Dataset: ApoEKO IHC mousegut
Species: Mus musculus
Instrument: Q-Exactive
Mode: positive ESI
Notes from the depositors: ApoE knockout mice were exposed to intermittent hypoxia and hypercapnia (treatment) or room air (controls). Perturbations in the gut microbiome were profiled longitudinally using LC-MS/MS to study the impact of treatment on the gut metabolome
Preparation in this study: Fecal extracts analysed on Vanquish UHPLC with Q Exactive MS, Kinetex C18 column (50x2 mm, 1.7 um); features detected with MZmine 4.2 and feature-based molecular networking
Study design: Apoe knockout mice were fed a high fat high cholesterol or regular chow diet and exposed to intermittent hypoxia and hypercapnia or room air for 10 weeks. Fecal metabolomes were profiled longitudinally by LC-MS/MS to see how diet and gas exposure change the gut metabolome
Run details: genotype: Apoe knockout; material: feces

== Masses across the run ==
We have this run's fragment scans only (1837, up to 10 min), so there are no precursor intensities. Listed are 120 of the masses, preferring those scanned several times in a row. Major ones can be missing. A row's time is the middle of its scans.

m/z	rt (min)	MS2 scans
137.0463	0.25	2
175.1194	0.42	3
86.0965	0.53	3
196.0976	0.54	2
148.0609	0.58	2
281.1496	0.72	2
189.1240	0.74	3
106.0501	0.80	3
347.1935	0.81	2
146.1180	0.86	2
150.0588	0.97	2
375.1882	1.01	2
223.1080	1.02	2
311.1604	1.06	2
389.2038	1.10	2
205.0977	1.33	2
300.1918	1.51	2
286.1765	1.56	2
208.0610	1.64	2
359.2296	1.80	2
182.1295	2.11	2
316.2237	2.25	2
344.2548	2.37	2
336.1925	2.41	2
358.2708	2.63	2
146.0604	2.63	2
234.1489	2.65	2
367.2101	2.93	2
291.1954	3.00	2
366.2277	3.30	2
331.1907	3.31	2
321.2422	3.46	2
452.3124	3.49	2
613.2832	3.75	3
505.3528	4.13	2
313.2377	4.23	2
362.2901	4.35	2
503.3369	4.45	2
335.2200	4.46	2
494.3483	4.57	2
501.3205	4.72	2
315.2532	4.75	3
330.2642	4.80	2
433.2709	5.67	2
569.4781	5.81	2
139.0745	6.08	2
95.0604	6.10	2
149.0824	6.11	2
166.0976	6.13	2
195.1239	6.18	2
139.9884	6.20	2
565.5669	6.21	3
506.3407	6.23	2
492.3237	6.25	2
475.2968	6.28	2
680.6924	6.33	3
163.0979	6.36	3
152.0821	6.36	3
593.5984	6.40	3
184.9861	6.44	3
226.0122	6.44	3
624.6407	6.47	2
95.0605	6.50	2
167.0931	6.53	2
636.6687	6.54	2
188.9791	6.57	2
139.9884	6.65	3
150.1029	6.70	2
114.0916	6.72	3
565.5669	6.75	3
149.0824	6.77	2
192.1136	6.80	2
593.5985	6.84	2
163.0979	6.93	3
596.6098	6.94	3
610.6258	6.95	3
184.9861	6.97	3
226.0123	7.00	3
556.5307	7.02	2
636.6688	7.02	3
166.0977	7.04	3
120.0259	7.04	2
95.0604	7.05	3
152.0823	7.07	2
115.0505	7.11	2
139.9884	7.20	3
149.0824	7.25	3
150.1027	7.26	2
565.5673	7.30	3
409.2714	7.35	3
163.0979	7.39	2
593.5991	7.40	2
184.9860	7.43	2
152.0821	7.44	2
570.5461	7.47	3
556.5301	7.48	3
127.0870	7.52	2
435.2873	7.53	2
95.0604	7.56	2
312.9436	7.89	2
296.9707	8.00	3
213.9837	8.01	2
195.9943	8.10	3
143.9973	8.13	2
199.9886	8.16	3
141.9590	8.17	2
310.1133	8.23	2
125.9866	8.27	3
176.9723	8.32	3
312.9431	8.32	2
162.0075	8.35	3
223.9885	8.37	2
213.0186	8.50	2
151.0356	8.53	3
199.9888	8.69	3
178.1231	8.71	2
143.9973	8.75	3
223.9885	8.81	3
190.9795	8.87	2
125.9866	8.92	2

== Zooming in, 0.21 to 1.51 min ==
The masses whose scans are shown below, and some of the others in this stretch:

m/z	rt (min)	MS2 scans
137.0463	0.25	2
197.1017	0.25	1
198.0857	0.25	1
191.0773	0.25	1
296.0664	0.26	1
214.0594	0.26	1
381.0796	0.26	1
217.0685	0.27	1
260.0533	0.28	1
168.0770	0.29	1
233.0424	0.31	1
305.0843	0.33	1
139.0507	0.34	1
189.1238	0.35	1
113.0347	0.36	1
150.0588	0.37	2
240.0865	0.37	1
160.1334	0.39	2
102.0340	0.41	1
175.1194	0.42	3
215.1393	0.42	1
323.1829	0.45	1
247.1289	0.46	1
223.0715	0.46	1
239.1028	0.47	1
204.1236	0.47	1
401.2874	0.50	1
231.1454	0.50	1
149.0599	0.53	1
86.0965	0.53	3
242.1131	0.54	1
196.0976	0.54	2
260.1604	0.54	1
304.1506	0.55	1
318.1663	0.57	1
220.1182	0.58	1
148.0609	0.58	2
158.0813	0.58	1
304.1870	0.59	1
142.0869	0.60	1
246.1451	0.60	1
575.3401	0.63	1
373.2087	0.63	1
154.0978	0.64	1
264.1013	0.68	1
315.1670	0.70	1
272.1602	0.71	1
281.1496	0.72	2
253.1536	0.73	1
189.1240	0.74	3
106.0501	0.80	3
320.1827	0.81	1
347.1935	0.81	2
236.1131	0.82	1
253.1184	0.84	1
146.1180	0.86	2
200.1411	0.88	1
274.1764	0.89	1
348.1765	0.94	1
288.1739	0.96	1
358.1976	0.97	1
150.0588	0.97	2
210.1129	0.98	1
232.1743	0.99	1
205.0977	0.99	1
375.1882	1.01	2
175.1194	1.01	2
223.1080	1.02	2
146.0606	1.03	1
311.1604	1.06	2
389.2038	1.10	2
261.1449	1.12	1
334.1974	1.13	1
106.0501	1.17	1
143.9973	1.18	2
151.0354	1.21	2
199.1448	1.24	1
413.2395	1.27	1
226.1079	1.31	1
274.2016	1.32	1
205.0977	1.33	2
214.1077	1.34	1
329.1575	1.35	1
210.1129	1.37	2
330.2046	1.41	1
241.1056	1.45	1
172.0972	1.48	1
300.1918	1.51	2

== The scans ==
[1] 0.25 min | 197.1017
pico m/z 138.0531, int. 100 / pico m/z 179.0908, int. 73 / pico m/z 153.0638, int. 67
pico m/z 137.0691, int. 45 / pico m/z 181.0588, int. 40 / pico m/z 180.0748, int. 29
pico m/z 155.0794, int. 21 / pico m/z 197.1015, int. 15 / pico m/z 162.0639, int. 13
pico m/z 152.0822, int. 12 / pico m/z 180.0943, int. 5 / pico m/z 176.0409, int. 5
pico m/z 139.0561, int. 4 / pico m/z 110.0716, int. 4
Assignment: Fragments: 179.0908 C6H12N4NaO+, 138.0531 C5H9NNaO2+, 137.0691 C5H10N2NaO+. Tentative: Arginine (C6H14N4O2, [M+Na]+), N=C(N)NCCCC(N)C(=O)O, or a close isomer.

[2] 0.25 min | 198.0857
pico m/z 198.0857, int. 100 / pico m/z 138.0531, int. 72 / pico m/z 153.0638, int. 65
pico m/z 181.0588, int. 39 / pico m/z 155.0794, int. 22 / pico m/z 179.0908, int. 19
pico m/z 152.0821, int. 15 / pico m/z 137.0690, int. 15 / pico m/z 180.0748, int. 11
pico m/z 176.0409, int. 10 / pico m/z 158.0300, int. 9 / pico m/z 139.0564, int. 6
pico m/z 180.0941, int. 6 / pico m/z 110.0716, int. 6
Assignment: Losses: H3N (ammonia) to 181.0588, CH3NO (formamide (or NH3 + CO)) to 153.0638. C6H13N3O3, [M+Na]+: Citrulline or an isomer (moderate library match). NC(=O)NCCCC(N)C(=O)O

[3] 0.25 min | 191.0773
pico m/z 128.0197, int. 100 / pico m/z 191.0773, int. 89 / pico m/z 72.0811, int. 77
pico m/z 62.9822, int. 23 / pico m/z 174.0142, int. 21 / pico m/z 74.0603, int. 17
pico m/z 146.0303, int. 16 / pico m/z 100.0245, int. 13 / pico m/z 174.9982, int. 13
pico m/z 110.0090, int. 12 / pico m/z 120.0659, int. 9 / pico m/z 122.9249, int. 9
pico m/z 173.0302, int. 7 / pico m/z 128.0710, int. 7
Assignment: By mass alone: 128.0710 C6H10NO2+, 120.0659 C4H10NO3+. No confident formula. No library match.

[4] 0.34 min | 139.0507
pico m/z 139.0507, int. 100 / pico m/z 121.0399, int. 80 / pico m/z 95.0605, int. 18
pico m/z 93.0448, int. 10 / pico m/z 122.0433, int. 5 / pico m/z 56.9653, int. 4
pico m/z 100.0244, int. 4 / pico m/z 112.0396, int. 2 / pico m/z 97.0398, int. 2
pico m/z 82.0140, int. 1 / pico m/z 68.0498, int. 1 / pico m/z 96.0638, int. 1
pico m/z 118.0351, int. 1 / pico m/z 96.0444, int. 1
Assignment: C6H6N2O2, seen as [M+H]+. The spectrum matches Urocanic acid, O=C(O)C=Cc1c[nH]cn1 (MSI level 2). Class: Azoles.

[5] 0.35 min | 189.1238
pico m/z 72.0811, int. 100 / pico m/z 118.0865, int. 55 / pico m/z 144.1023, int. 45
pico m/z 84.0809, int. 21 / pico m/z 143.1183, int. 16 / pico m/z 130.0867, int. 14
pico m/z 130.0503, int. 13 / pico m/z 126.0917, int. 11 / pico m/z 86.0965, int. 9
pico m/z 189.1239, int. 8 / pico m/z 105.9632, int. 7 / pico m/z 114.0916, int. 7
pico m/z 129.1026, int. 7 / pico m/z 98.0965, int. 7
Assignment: Fragments: 144.1023 C7H14NO2+, 143.1183 C7H15N2O+, 130.0867 C6H12NO2+, 118.0865 C5H12NO2+, 84.0809 C5H10N+, 72.0811 C4H10N+. Ion C8H17N2O3+, likely [M+H]+ of C8H16N2O3; structure open. Likely class: Carboxylic acids and derivatives.
Candidates for C8H16N2O3 [M+H]+, with the chance of each:
  Ala-Val, CC(N)C(=O)NC(C(=O)O)C(C)C, p=15%
  2-(3-aminopropanoylamino)-3-methylbutanoic acid, CC(C)C(NC(=O)CCN)C(=O)O, p=4%
  none of these, p=81%

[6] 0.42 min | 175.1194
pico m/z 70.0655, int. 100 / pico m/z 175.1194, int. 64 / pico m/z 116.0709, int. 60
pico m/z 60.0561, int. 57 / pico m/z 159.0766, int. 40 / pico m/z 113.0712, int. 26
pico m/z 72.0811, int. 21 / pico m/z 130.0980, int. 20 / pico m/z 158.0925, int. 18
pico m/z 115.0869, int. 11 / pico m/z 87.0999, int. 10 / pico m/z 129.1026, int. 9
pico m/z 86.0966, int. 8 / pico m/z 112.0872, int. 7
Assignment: Fragments: 116.0709 C5H10NO2+, 113.0712 C5H9N2O+, 70.0655 C4H8N+. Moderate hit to Arginine, N=C(N)NCCCC(N)C(=O)O; C6H14N4O2 as [M+H]+. The formula is firmer than the structure.

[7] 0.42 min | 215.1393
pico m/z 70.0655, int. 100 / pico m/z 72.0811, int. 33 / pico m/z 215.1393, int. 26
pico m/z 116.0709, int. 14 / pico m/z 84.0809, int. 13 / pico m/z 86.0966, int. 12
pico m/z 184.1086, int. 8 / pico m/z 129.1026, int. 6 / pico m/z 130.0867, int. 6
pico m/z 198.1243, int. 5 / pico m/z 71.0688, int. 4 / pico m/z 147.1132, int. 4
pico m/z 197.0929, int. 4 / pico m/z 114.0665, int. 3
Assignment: Fragment formulas: 129.1026 C6H13N2O+, 116.0709 C5H10NO2+, 86.0966 C5H12N+, 84.0809 C5H10N+, 72.0811 C4H10N+, 70.0655 C4H8N+. Ion C10H19N2O3+, likely [M+H]+ of C10H18N2O3; structure open. Likely class: Carboxylic acids and derivatives.
Candidates for C10H18N2O3 [M+H]+, with the chance of each:
  H-Pro-Val-OH, CC(C)C(NC(=O)C1CCCN1)C(=O)O, p=16%
  none of these, p=84%

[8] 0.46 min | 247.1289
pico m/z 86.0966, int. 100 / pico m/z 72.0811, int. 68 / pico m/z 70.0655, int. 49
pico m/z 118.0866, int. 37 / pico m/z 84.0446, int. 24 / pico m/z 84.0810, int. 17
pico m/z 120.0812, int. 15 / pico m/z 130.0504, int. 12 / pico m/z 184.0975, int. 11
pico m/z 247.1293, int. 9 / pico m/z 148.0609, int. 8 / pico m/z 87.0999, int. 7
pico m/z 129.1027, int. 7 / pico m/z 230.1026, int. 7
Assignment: Fragment formulas: 118.0866 C5H12NO2+, 86.0966 C5H12N+, 84.0810 C5H10N+, 84.0446 C4H6NO+, 72.0811 C4H10N+, 70.0655 C4H8N+. Ion C10H19N2O5+, likely [M+H]+ of C10H18N2O5; structure open.
Candidates for C10H18N2O5 [M+H]+, with the chance of each:
  gamma-glutamylvaline, CC(C)C(NC(=O)CCC(N)C(=O)O)C(=O)O, p=25%
  H-glu-val-oh, CC(C)C(NC(=O)C(N)CCC(=O)O)C(=O)O, p=7%
  Asp-Ile, CCC(C)C(NC(=O)C(N)CC(=O)O)C(=O)O, p=5%
  2-amino-5-[[(1S)-1-carboxybutyl]amino]-5-oxopentanoic acid, CCCC(NC(=O)CCC(N)C(=O)O)C(=O)O, p=4%
  none of these, p=59%

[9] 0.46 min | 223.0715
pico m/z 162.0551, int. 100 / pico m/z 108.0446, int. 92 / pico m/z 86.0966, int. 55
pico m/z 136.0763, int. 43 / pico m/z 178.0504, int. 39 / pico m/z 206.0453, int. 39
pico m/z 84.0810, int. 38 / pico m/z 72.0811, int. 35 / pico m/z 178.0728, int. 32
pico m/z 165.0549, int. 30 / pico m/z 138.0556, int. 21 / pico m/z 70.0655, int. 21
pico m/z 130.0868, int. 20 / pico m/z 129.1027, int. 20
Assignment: Peaks explained: 162.0551 C9H8NO2+, 108.0446 C6H6NO+. The ion is C10H11N2O4+.

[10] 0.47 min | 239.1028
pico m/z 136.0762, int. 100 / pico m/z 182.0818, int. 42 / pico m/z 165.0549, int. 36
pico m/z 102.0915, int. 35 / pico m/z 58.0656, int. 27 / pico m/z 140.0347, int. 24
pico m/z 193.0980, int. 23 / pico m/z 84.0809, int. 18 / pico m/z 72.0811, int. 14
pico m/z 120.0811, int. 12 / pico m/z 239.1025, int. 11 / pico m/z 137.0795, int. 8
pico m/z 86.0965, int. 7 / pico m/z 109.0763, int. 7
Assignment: The precursor loses CH2O2 (formic acid (or H2O + CO)) to 193.0980. Diagnostic: 136.0762 tyrosine immonium. Formula C11H14N2O4, ion [M+H]+. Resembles Gly-Tyr (NCC(=O)NC(Cc1ccc(O)cc1)C(=O)O) but not peak for peak; possibly an isomer.

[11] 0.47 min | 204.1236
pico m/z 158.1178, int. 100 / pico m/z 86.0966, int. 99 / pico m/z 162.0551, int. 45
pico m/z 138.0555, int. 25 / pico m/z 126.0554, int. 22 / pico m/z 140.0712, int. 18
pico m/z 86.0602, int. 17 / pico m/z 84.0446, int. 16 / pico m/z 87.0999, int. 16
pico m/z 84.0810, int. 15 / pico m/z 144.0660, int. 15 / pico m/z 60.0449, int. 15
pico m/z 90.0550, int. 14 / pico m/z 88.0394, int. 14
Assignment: Assigned product ions: 158.1178 C8H16NO2+, 86.0966 C5H12N+. The ion is C9H18NO4+.

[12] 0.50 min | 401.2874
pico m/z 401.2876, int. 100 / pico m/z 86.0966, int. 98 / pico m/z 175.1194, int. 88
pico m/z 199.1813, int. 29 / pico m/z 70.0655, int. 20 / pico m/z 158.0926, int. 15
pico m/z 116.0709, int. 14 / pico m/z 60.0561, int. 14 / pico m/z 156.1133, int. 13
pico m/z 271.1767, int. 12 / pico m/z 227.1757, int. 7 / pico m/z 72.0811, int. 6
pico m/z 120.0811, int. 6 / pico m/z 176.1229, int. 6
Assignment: Peaks explained: 199.1813 C11H23N2O+, 175.1194 C6H15N4O2+, 86.0966 C5H12N+. isoleucylleucylarginine, CCC(C)C(N)C(=O)NC(CC(C)C)C(=O)NC(CCCN=C(N)N)C(=O)O or a close isomer (C18H36N6O4, [M+H]+). Likely class: Polypeptides.

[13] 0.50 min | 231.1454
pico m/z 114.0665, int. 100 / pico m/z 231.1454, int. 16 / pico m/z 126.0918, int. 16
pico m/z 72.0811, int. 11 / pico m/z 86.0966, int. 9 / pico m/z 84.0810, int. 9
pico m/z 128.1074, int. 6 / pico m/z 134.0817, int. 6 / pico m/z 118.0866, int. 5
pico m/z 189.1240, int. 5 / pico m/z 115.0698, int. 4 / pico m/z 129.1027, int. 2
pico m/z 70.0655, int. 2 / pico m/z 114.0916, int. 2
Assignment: Ion C9H19N4O3+, likely [M+H]+ of C9H18N4O3; structure open. Likely class: Carboxylic acids and derivatives.

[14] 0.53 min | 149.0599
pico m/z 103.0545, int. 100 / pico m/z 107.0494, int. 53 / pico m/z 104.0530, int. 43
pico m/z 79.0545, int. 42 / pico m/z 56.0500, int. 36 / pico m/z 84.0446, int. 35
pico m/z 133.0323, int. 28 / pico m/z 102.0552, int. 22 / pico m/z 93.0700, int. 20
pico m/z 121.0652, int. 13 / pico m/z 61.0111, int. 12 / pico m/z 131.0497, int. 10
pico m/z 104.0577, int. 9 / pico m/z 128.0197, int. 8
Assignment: Peaks explained: 107.0494 C7H7O+, 103.0545 C8H7+. Ion C9H9O2+, likely [M+H]+ of C9H8O2; structure open.

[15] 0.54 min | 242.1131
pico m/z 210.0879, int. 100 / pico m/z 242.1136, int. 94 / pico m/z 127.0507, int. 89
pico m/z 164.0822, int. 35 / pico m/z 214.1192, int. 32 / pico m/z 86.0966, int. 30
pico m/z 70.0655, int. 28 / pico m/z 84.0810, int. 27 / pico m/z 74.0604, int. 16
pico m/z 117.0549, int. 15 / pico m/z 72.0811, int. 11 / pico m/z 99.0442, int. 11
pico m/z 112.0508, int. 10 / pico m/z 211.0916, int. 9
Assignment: Assigned ions: 210.0879 C9H12N3O3+, 127.0507 C5H7N2O2+. Ion C10H16N3O4+, likely [M+H]+ of C10H15N3O4; structure open.
Candidates for C10H15N3O4 [M+H]+, with the chance of each:
  COCCC(=O)NC(Cc1cnc[nH]1)C(=O)O, p=34%
  2-imino-3-methylene-5-(carboxy-threoninyl)pyrrolidine, C=C1CC(C(=O)NC(C(=O)O)C(C)O)NC1=N, p=4%
  none of these, p=62%

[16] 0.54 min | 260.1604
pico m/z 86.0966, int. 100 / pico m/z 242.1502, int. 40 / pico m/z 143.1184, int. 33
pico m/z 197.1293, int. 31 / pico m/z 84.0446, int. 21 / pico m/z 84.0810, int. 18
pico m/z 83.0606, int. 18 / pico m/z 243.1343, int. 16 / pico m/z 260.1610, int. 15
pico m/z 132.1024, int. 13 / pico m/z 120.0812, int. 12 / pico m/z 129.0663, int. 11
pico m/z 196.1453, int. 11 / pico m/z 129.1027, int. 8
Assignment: Peaks explained: 242.1502 C11H20N3O3+, 197.1293 C10H17N2O2+, 143.1184 C7H15N2O+, 86.0966 C5H12N+, 84.0810 C5H10N+, 84.0446 C4H6NO+. Ion C11H22N3O4+, likely [M+H]+ of C11H21N3O4; structure open. Likely class: Carboxylic acids and derivatives.
Candidates for C11H21N3O4 [M+H]+, with the chance of each:
  Gln-Ile, CCC(C)C(NC(=O)C(N)CCC(N)=O)C(=O)O, p=13%
  Gln-Leu, CC(C)CC(NC(=O)C(N)CCC(N)=O)C(=O)O, p=4%
  none of these, p=83%

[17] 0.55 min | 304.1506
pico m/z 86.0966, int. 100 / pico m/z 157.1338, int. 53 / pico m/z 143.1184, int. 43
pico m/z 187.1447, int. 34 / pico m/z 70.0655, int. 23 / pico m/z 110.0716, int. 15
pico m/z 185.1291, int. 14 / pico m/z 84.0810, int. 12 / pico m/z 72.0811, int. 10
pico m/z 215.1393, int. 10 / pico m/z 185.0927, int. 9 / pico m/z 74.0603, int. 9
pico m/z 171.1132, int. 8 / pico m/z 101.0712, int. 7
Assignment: Peaks explained: 187.1447 C9H19N2O2+, 157.1338 C8H17N2O+, 143.1184 C7H15N2O+, 86.0966 C5H12N+. Ion C12H22N3O6+, likely [M+H]+ of C12H21N3O6; structure open.

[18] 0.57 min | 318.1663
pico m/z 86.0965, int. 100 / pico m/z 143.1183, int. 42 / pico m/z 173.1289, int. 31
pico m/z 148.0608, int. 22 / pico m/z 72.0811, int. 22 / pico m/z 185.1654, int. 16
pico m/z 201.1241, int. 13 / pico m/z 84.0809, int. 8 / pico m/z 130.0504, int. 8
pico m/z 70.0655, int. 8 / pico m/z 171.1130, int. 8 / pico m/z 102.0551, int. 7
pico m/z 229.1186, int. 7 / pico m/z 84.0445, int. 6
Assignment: Fragment formulas: 143.1183 C7H15N2O+, 86.0965 C5H12N+. Ion C13H24N3O6+, likely [M+H]+ of C13H23N3O6; structure open. Likely class: Polypeptides.

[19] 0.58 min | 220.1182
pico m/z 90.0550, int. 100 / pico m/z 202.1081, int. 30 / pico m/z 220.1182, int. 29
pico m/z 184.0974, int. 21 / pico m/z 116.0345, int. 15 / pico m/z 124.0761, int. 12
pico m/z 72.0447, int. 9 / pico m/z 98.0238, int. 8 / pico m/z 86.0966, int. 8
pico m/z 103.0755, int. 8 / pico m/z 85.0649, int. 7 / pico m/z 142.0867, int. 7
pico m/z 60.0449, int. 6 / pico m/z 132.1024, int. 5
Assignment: Neutral losses: H2O (water) to 202.1081, H4O2 (two waters) to 184.0974. pantothenic acid, C9H17NO5, [M+H]+, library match (level 2). SMILES CC(C)(CO)C(O)C(=O)NCCC(=O)O

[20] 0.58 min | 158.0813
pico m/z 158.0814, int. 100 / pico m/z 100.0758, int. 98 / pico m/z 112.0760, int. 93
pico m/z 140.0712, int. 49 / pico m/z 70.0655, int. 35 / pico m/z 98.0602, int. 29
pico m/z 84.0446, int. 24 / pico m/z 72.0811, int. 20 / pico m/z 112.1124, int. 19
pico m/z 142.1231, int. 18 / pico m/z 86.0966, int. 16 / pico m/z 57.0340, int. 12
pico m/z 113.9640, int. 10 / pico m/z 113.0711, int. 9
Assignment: Assigned ions: 112.0760 C6H10NO+, 100.0758 C5H10NO+. Ion C7H12NO3+, likely [M+H]+ of C7H11NO3; structure open.
Candidates for C7H11NO3 [M+H]+, with the chance of each:
  N-acetylproline, CC(=O)N1CCCC1C(=O)O, p=19%
  none of these, p=81%

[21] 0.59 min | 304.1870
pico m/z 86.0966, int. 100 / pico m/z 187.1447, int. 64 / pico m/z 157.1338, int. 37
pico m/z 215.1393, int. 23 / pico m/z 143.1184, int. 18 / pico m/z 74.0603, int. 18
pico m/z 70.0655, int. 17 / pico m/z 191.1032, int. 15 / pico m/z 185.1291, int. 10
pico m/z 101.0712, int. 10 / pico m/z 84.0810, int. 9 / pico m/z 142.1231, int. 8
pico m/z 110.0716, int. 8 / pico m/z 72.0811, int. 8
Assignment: Assigned product ions: 187.1447 C9H19N2O2+, 86.0966 C5H12N+. Ion C13H26N3O5+, likely [M+H]+ of C13H25N3O5; structure open. Likely class: Polypeptides.
Candidates for C13H25N3O5 [M+H]+, with the chance of each:
  Ile-Ala-Thr, CCC(C)C(N)C(=O)NC(C)C(=O)NC(C(=O)O)C(C)O, p=24%
  Leu-Ala-Thr, CC(C)CC(N)C(=O)NC(C)C(=O)NC(C(=O)O)C(C)O, p=6%
  none of these, p=70%

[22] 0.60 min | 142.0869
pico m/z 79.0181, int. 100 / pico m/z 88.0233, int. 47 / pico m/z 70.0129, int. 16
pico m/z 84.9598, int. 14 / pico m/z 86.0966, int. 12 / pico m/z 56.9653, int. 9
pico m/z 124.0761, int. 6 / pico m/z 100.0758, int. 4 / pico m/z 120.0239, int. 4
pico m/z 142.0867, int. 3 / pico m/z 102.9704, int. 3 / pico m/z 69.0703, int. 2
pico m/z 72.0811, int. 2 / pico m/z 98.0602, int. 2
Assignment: By mass alone: 124.0761 C7H10NO+, 86.0966 C5H12N+. No confident formula. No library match.

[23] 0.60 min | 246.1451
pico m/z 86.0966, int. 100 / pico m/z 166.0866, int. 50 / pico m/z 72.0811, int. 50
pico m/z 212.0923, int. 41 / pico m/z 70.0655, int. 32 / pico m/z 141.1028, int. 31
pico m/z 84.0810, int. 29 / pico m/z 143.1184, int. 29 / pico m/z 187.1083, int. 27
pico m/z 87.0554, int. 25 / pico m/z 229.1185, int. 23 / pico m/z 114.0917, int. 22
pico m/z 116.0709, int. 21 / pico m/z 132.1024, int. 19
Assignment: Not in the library, but it fragments like aspartylleucine (CC(C)CC(NC(=O)C(N)CC(=O)O)C(=O)O) offset by -0.9840 = +HN -O. So [M+H]+ of C10H19N3O4. The link is tentative.

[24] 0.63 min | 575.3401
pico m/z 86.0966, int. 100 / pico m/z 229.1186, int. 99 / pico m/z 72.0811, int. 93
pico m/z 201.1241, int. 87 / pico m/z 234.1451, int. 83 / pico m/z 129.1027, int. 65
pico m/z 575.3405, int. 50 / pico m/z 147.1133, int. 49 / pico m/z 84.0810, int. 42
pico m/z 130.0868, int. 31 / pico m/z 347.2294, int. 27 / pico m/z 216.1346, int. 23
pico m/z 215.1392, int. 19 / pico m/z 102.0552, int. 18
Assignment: Assigned ions: 229.1186 C10H17N2O4+, 201.1241 C9H17N2O3+, 86.0966 C5H12N+, 72.0811 C4H10N+. Ion C25H47N6O9+, likely [M+H]+ of C25H46N6O9; structure open. Likely class: Carboxylic acids and derivatives.
Candidates for C25H46N6O9 [M+H]+, with the chance of each:
  CCC(C)C(NC(=O)C(CCC(=O)O)NC(=O)C(N)C(C)C)C(=O)NC(CO)C(=O)NC(CCCCN)C(=O)O (in silico), p=13%
  none of these, p=87%

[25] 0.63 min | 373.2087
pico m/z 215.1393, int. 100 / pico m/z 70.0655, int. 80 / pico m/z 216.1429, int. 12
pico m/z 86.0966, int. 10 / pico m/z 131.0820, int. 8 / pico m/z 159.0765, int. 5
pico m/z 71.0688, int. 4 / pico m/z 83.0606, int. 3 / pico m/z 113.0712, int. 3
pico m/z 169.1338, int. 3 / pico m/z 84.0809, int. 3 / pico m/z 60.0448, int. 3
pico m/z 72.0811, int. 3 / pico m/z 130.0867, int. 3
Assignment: Ion C16H29N4O6+, likely [M+H]+ of C16H28N4O6; structure open. Likely class: Polypeptides.
Candidates for C16H28N4O6 [M+H]+, with the chance of each:
  CC(NC(=O)C(N)CO)C(=O)N1CCCC1C(=O)NC(C(=O)O)C(C)C (in silico), p=6%
  CC(N)C(=O)NC(CO)C(=O)N1CCCC1C(=O)NC(C(=O)O)C(C)C (in silico), p=6%
  none of these, p=88%

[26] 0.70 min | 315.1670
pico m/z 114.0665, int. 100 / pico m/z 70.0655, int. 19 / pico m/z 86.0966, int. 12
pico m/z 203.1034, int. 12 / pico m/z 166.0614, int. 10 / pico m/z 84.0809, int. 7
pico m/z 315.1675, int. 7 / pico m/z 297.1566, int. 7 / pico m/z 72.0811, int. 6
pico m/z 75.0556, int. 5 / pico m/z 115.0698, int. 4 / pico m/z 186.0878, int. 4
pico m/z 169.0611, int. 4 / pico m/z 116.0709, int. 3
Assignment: Ion formula probably C13H23N4O5+. The call may need more than this one scan.

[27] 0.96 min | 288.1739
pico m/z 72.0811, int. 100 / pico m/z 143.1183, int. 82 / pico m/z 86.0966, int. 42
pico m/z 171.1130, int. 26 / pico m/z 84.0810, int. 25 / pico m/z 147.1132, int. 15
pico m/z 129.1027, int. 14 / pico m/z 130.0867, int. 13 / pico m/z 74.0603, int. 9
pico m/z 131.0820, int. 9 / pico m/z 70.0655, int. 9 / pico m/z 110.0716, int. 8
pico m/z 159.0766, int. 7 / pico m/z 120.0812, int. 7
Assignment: By mass alone: 171.1130 C8H15N2O2+, 143.1183 C7H15N2O+, 86.0966 C5H12N+, 84.0810 C5H10N+, 72.0811 C4H10N+. Often a marker: 86.0966 (leucine or isoleucine immonium), 84.0810 (lysine or pipecolate immonium); isomers are possible. Tentative formulas, best first: C13H26N3O2S+ 0.33. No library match.

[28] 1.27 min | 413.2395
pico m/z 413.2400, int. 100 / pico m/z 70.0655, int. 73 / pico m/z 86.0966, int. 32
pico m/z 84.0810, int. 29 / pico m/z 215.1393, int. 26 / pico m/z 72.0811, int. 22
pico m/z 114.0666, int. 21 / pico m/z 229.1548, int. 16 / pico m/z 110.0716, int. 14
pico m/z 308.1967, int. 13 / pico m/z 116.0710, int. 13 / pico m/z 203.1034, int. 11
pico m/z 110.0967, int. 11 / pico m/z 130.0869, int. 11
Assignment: Tentative formulas, best first: C19H33N4O6+ 0.51. If right, neutral C19H32N4O6, [M+H]+. If C19H33N4O6+: assigned product ions: 215.1393 C10H19N2O3+, 114.0666 C4H8N3O+, 86.0966 C5H12N+, 84.0810 C5H10N+, 72.0811 C4H10N+, 70.0655 C4H8N+. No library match.

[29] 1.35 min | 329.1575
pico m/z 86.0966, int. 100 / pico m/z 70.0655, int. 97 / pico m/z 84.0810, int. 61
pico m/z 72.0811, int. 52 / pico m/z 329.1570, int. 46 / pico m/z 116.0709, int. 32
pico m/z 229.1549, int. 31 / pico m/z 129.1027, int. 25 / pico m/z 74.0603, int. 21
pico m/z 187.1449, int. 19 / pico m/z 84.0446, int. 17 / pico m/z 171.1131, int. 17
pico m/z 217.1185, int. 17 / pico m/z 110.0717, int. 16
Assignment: By mass alone: 116.0709 C5H10NO2+, 86.0966 C5H12N+, 84.0810 C5H10N+, 72.0811 C4H10N+, 70.0655 C4H8N+. Often a marker: 86.0966 (leucine or isoleucine immonium), 84.0810 (lysine or pipecolate immonium), 70.0655 (proline immonium); isomers are possible. Tentative formulas, best first: C12H21N6O5+ 0.18. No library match.

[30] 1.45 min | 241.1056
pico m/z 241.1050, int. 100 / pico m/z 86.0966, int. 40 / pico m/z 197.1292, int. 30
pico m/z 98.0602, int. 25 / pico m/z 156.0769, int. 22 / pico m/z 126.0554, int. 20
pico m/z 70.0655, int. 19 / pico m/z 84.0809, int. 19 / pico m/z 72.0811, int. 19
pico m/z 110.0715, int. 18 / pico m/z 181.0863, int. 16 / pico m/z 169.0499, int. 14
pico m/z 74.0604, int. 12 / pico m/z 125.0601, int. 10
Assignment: By mass alone: 156.0769 C6H10N3O2+, 98.0602 C5H8NO+, 86.0966 C5H12N+, 84.0809 C5H10N+, 70.0655 C4H8N+. Often a marker: 86.0966 (leucine or isoleucine immonium), 84.0809 (lysine or pipecolate immonium), 70.0655 (proline immonium); isomers are possible. No confident formula. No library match.

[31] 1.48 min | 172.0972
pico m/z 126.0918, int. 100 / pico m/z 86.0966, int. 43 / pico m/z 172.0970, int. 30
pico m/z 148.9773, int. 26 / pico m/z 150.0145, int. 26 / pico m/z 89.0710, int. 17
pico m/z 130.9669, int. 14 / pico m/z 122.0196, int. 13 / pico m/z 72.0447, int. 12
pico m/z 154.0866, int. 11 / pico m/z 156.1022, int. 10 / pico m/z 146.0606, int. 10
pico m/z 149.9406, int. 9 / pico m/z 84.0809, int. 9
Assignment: Losses from the precursor: H2O to 154.0866, CH2O2 to 126.0918, C3H2O3 to 86.0966. Assigned ions: 154.0866 C8H12NO2+, 126.0918 C7H12NO+, 86.0966 C5H12N+, 84.0809 C5H10N+, 72.0447 C3H6NO+. Ion C8H14NO3+, likely [M+H]+ of C8H13NO3; structure open.

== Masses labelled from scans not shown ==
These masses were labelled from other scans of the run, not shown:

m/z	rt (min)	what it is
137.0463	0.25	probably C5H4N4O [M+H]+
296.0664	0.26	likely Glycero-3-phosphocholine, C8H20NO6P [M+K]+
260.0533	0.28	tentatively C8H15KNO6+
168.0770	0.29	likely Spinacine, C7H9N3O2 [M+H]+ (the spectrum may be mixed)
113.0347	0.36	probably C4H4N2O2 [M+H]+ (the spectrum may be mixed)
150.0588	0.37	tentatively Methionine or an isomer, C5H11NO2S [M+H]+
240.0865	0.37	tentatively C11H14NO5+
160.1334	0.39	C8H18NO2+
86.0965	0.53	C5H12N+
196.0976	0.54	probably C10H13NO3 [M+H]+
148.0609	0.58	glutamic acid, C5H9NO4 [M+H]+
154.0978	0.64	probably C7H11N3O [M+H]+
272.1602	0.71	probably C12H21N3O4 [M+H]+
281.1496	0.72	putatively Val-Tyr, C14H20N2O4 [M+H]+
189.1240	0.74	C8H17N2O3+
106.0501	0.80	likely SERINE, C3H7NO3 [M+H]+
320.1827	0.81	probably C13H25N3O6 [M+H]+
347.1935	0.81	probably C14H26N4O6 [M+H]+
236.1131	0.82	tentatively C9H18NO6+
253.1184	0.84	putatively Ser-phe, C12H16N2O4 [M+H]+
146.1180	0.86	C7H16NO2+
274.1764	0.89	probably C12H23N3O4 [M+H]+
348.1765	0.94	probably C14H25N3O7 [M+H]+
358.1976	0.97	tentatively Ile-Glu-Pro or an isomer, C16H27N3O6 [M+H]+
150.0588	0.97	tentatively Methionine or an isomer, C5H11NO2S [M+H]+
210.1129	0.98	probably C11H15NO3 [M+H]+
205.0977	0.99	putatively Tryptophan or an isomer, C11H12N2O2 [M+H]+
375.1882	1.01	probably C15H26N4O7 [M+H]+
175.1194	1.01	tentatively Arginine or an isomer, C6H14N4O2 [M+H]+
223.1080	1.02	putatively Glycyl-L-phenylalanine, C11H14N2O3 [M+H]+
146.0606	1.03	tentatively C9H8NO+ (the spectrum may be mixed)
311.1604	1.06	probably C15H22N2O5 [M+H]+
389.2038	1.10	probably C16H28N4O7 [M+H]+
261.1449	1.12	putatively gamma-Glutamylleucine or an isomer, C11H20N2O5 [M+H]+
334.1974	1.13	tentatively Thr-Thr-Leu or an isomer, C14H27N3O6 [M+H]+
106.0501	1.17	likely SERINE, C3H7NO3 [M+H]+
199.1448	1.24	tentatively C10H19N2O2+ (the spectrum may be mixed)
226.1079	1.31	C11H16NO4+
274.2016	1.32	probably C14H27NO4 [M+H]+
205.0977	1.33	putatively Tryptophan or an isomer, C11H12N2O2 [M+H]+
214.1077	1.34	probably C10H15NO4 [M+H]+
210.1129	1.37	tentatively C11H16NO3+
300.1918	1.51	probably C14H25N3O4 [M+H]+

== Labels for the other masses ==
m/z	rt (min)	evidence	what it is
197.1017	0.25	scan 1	tentatively Arginine or an isomer, C6H14N4O2 [M+Na]+
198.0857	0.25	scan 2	tentatively Citrulline or an isomer, C6H13N3O3 [M+Na]+
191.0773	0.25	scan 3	not assigned
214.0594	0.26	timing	probably [M+K]+ of the molecule that gives 198.0857 (tentatively Citrulline or an isomer)
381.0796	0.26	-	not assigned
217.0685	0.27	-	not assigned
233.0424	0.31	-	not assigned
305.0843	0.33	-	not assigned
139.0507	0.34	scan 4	putatively Urocanic acid, C6H6N2O2 [M+H]+
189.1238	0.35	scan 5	probably C8H16N2O3 [M+H]+
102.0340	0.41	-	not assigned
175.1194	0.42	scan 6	tentatively Arginine or an isomer, C6H14N4O2 [M+H]+
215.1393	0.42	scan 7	probably C10H18N2O3 [M+H]+
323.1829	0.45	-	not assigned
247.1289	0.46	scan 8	probably C10H18N2O5 [M+H]+
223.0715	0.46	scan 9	C10H11N2O4+
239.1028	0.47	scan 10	tentatively Gly-Tyr or an isomer, C11H14N2O4 [M+H]+
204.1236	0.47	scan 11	C9H18NO4+
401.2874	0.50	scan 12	isoleucylleucylarginine or an isomer, C18H36N6O4 [M+H]+
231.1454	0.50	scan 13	probably C9H18N4O3 [M+H]+
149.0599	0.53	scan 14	probably C9H8O2 [M+H]+
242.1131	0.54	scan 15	probably C10H15N3O4 [M+H]+
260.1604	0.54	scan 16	probably C11H21N3O4 [M+H]+
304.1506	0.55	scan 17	probably C12H21N3O6 [M+H]+
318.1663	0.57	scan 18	probably C13H23N3O6 [M+H]+
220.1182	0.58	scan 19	putatively pantothenic acid, C9H17NO5 [M+H]+
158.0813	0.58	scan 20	probably C7H11NO3 [M+H]+
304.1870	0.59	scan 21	probably C13H25N3O5 [M+H]+
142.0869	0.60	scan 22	not assigned
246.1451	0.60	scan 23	probably C10H19N3O4 [M+H]+
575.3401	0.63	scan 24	probably C25H46N6O9 [M+H]+
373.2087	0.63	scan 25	probably C16H28N4O6 [M+H]+
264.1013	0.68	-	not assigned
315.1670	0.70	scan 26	tentatively C13H23N4O5+
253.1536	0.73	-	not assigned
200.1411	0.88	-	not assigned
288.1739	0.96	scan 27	not assigned
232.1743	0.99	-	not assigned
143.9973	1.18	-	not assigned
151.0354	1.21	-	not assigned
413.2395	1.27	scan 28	not assigned
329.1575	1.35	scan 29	not assigned
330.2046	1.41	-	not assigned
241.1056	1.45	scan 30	not assigned
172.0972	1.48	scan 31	probably C8H13NO3 [M+H]+

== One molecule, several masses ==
- At 0.25 min, 2 masses probably come from one molecule, tentatively Citrulline or an isomer (C6H13N3O3): 198.0857 [M+Na]+ and 214.0594 [M+K]+.